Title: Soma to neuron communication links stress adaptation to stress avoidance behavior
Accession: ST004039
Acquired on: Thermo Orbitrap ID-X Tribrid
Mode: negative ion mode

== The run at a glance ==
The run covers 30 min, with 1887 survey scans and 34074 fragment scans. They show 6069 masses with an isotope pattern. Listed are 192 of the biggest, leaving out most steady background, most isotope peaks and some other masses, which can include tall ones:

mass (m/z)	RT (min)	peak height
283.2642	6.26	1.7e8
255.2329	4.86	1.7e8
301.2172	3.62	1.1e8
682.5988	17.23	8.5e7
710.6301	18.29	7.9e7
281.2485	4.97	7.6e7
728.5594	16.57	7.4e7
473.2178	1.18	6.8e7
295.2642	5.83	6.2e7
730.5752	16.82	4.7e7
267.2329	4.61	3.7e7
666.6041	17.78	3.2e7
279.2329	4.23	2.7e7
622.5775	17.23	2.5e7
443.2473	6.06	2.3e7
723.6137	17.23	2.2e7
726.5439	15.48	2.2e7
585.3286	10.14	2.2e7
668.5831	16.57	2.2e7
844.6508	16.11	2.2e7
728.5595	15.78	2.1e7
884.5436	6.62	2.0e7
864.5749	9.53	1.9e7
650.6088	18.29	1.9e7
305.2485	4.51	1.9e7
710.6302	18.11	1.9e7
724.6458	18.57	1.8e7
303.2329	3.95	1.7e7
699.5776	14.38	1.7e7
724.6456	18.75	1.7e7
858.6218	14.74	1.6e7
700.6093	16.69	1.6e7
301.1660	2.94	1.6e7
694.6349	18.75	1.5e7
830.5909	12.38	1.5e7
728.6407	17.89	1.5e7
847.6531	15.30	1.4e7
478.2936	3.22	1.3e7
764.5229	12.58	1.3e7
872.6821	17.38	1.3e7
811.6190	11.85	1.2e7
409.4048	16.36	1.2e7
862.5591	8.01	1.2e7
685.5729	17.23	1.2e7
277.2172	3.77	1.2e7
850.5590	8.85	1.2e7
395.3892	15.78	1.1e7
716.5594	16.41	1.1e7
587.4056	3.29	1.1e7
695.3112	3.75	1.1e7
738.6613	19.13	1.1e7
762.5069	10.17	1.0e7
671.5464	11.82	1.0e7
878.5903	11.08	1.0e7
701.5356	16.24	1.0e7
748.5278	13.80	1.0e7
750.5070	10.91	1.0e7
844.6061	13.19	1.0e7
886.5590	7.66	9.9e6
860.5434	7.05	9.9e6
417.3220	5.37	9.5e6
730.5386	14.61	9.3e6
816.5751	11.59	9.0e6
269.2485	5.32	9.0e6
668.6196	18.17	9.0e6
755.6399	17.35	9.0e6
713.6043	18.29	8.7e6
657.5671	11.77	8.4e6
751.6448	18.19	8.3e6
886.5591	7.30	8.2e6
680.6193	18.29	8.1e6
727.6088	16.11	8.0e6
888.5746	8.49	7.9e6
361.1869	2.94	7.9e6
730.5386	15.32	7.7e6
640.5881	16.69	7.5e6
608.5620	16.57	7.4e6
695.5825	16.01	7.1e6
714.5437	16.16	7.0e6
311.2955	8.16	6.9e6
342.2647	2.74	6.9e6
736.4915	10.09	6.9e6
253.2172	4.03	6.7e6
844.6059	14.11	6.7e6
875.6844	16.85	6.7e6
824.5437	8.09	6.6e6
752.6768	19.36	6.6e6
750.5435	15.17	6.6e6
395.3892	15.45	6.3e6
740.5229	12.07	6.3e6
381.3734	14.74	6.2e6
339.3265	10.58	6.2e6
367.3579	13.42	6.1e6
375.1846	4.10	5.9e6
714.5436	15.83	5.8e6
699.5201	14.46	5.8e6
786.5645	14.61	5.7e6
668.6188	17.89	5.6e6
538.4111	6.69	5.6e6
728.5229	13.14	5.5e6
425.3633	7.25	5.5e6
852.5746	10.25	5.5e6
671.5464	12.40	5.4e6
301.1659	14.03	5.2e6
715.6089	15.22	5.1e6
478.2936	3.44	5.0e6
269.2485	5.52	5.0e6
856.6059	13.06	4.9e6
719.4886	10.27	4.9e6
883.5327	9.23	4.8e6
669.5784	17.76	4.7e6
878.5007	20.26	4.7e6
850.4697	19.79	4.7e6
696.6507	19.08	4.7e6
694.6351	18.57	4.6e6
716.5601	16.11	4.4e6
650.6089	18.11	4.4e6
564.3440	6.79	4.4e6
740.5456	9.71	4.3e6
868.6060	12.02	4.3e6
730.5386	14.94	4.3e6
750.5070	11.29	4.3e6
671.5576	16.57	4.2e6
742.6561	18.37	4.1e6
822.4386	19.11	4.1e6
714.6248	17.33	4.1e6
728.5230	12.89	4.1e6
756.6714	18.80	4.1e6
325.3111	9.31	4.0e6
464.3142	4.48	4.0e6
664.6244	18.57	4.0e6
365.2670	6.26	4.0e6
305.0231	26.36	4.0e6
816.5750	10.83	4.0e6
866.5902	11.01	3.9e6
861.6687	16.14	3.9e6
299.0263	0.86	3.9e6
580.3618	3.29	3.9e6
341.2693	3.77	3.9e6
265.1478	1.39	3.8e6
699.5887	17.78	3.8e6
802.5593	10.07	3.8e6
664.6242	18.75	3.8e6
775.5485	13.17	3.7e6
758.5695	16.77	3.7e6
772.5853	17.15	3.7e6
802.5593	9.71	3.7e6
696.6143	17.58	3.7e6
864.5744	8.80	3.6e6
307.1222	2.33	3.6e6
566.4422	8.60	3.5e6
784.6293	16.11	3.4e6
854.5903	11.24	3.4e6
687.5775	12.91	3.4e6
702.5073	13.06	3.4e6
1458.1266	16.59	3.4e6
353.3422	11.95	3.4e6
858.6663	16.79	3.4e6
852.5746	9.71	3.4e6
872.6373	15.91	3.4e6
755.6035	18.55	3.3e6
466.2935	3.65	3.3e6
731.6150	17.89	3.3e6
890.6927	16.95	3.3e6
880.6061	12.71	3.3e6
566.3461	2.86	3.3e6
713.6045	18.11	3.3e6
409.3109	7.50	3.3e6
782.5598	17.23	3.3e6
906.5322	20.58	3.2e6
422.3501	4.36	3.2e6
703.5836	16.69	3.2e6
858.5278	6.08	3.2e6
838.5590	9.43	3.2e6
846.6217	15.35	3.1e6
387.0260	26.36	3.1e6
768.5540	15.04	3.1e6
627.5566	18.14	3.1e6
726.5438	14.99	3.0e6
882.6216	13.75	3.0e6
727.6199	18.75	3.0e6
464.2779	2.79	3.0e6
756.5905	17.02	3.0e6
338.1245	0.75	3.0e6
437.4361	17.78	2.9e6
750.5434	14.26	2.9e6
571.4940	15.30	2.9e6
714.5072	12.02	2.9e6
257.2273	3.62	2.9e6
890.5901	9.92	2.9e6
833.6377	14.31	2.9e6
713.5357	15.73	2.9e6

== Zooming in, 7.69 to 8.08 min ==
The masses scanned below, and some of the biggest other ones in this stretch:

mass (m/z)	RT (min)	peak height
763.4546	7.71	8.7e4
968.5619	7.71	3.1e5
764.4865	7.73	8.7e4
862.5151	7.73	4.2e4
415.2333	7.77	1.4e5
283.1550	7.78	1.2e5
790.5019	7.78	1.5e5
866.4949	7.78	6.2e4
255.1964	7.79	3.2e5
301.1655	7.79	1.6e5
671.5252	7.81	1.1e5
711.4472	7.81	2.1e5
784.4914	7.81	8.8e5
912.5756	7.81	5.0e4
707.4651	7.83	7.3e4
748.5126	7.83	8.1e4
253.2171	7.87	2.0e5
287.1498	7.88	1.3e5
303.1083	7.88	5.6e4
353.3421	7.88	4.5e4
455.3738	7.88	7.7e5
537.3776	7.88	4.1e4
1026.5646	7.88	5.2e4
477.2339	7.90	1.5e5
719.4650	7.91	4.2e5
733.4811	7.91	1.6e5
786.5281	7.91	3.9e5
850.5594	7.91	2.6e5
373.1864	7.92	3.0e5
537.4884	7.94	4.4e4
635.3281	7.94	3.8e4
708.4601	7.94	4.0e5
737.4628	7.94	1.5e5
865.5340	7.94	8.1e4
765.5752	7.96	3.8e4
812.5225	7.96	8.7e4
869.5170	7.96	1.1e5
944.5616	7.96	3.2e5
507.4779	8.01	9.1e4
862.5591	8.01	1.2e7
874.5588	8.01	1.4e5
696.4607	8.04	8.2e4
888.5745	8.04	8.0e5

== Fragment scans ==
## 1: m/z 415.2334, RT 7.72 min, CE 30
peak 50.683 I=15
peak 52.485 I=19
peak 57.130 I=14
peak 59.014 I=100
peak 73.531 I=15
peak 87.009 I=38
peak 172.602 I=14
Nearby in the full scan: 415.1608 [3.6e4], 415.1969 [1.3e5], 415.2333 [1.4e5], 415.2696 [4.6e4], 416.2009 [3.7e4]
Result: Tentative composition C21H35O8-. The spectrum may be mixed.
Peak assignments: 87.009 C3H3O3-; 59.014 C2H3O2-

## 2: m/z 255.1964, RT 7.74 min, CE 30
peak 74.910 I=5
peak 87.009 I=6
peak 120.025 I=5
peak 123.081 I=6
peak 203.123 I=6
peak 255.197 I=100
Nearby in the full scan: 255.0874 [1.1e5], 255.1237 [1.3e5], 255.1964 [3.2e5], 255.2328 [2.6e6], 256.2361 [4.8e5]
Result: Tentative composition C15H27O3-. The spectrum may be mixed.

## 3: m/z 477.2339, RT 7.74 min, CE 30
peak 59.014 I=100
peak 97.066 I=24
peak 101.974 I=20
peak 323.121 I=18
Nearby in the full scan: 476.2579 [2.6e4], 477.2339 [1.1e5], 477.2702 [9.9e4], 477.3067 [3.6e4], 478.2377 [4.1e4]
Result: The ion is C22H37O11-. This scan alone may not settle the call. The spectrum may be mixed.
Peak assignments: 97.066 C6H9O-; 59.014 C2H3O2-

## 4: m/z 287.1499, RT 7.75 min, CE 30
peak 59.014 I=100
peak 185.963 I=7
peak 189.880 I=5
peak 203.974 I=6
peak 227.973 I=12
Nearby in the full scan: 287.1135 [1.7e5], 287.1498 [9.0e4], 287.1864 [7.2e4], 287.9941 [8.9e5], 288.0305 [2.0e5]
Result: Tentative composition C14H23O6-. The spectrum may be mixed.
Peak assignments: 59.014 C2H3O2-

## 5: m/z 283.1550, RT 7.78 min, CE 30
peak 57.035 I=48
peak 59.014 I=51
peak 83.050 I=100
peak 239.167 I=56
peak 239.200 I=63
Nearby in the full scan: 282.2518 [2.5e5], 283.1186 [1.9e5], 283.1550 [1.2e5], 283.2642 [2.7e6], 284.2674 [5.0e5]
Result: The ion is C15H23O5-.
Peak assignments: 83.050 C5H7O-; 59.014 C2H3O2-; 57.035 C3H5O-

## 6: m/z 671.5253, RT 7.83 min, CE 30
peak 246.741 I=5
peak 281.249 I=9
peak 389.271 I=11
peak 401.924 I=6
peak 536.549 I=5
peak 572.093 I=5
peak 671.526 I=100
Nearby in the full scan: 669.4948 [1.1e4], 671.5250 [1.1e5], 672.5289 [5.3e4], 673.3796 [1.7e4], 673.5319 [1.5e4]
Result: Tentative composition C42H71O6-.

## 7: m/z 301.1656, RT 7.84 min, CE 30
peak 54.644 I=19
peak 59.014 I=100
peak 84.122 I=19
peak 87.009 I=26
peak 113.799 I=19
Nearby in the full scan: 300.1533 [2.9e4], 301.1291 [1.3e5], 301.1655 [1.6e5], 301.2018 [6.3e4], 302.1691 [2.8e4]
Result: The ion is C15H25O6-. The spectrum may be mixed.
Peak assignments: 87.009 C3H3O3-; 59.014 C2H3O2-

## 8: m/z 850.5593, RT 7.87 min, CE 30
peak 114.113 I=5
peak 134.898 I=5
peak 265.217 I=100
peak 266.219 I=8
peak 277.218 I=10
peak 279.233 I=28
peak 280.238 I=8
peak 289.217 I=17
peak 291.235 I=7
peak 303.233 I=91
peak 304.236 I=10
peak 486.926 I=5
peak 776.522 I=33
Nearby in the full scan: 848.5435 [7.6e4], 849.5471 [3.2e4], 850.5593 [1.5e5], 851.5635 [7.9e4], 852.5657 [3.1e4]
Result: The fragments point to phosphatidylcholine: PC 17:2_20:4, C45H78NO8P, [M+CH3COO]-.
Peak assignments: 776.522 C44H75NO8P- loss of C3H6O2; 303.233 C20H31O2-; 289.217 C19H29O2-; 279.233 C18H31O2-; 277.218 C18H29O2-; 265.217 C17H29O2-

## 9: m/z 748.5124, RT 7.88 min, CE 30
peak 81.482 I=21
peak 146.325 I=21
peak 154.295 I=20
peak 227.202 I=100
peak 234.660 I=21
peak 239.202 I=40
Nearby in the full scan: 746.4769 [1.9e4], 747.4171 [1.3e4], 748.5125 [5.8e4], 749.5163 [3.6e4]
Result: The ion is C39H75NO10P-. Class: Glycerophospholipids.
Peak assignments: 239.202 C15H27O2-; 227.202 C14H27O2-

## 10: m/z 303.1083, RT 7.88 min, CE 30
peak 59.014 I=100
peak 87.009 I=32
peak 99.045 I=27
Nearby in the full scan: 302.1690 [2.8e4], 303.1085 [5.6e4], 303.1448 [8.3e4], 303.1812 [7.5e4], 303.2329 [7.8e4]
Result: The ion is C13H19O8-.
Peak assignments: 99.045 C5H7O2-; 87.009 C3H3O3-; 59.014 C2H3O2-

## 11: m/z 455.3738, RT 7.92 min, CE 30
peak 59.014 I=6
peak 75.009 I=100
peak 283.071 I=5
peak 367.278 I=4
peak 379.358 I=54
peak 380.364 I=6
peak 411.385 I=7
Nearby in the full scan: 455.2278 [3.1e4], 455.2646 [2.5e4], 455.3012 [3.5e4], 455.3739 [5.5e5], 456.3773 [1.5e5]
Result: Formula only (level 4): ion C27H51O5-; adduct uncertain.
Peak assignments: 411.385 C26H51O3- loss of CO2; 379.358 C25H47O2- loss of C2H4O3; 75.009 C2H3O3-; 59.014 C2H3O2-

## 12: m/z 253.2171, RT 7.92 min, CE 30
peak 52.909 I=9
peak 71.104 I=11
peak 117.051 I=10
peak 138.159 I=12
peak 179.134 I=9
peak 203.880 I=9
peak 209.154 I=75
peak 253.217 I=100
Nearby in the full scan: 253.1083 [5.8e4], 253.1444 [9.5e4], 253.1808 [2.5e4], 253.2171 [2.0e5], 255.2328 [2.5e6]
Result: The ion is C16H29O2-.
Peak assignments: 253.217 precursor; 209.154 C13H21O2- loss of C3H8

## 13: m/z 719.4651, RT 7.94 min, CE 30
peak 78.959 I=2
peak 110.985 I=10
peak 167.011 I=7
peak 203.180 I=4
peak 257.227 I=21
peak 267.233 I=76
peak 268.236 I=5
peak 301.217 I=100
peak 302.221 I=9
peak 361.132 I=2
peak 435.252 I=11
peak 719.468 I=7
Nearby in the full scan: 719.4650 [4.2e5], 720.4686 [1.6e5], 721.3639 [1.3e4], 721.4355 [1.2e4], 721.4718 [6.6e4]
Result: C41H68O8P-; most likely C41H69O8P as [M-H]-. No structure assigned. Class: Glycerophospholipids.
Peak assignments: 719.468 precursor; 435.252 C21H40O7P-; 301.217 C20H29O2-; 267.233 C17H31O2-; 257.227 C19H29-; 167.011 C4H8O5P-; 110.985 CH4O4P-
Structure candidates for C41H69O8P [M-H]-, most likely first: CCC=CCC=CCC=CCC=CCC=CCCCC(=O)OC(COC(=O)CCCCCCCC=CCCCCCCC)COP(=O)(O)OC 0.49; CCC=CCC=CCC=CCC=CCCCCC(=O)OC(COC(=O)CCCCCCCC=CCC=CCCCCCC)COP(=O)(O)OC 0.03; CCC=CCC=CCC=CCC=CCC=CCCCC(=O)OCC(COP(=O)(O)OC)OC(=O)CCCCCCCC=CCCCCCCC (in silico) 0.03; not listed 0.45

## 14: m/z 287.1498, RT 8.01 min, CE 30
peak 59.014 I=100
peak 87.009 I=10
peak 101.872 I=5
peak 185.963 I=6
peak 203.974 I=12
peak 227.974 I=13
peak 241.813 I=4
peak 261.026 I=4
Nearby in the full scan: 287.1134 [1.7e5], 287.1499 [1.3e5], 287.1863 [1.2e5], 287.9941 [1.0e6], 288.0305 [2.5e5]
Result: Tentative composition C14H23O6-. The spectrum may be mixed.
Peak assignments: 87.009 C3H3O3-; 59.014 C2H3O2-

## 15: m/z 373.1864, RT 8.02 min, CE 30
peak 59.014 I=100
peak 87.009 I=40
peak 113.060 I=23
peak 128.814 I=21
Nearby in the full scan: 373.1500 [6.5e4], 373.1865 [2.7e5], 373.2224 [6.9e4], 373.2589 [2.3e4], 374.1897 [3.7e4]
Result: The ion is C18H29O8-.
Peak assignments: 113.060 C6H9O2-; 87.009 C3H3O3-; 59.014 C2H3O2-

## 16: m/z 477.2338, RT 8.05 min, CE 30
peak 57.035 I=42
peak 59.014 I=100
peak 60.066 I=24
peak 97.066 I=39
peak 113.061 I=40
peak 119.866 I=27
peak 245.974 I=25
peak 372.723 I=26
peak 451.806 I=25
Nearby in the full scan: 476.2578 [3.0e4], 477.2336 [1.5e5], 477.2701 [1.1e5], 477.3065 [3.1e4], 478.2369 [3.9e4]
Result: Tentative composition C22H37O11-. The spectrum may be mixed.
Peak assignments: 113.061 C6H9O2-; 97.066 C6H9O-; 59.014 C2H3O2-; 57.035 C3H5O-

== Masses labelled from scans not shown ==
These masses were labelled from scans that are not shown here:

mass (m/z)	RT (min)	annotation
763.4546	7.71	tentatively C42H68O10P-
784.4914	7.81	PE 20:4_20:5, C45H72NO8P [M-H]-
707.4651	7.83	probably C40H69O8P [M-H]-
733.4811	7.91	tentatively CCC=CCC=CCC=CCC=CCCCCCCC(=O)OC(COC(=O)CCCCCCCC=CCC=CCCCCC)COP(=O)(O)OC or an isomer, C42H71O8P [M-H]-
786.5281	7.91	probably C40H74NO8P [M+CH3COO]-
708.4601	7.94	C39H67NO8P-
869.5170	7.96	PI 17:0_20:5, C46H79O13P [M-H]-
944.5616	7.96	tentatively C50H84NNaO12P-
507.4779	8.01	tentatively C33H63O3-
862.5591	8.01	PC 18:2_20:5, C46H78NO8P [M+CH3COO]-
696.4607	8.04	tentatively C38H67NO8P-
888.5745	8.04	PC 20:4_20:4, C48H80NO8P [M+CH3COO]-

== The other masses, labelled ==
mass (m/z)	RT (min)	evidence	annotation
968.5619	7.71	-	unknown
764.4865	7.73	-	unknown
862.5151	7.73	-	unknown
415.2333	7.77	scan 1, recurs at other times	tentatively C21H35O8- (the spectrum may be mixed) (perhaps background, or a peak's tail)
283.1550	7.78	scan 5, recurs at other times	C15H23O5- (perhaps background, or a peak's tail)
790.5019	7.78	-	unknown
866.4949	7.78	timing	probably [M-H+CH3COONa]- of the molecule that gives 784.4914 (PE 20:4_20:5)
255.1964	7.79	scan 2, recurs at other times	tentatively C15H27O3- (the spectrum may be mixed) (perhaps background, or a peak's tail)
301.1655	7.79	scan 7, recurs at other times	C15H25O6- (the spectrum may be mixed) (perhaps background, or a peak's tail)
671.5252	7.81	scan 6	tentatively C42H71O6-
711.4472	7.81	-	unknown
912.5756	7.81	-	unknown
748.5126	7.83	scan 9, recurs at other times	C39H75NO10P- (perhaps background, or a peak's tail)
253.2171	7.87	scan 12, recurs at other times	C16H29O2- (perhaps background, or a peak's tail)
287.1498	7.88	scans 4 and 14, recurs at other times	tentatively C14H23O6- (the spectrum may be mixed) (perhaps background, or a peak's tail)
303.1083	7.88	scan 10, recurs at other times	C13H19O8- (perhaps background, or a peak's tail)
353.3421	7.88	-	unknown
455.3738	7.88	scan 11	C27H51O5-
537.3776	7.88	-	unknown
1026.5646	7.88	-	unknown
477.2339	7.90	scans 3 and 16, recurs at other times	probably C22H37O11- (the spectrum may be mixed) (perhaps background, or a peak's tail)
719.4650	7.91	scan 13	probably C41H69O8P [M-H]-
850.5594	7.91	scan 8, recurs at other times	PC 17:2_20:4, C45H78NO8P [M+CH3COO]- (perhaps background, or a peak's tail)
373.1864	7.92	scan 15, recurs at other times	C18H29O8- (perhaps background, or a peak's tail)
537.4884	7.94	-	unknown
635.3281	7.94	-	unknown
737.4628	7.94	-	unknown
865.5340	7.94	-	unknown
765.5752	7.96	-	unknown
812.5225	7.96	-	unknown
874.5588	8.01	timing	probably [M+HCOO]- of the molecule that gives 888.5745 (PC 20:4_20:4)

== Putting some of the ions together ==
- At 7.81 min, 2 masses probably come from one molecule, PE 20:4_20:5 (C45H72NO8P): 784.4914 [M-H]- and 866.4949 [M-H+CH3COONa]-.
- At 8.04 min, 2 masses probably come from one molecule, PC 20:4_20:4 (C48H80NO8P): 888.5745 [M+CH3COO]- and 874.5588 [M+HCOO]-.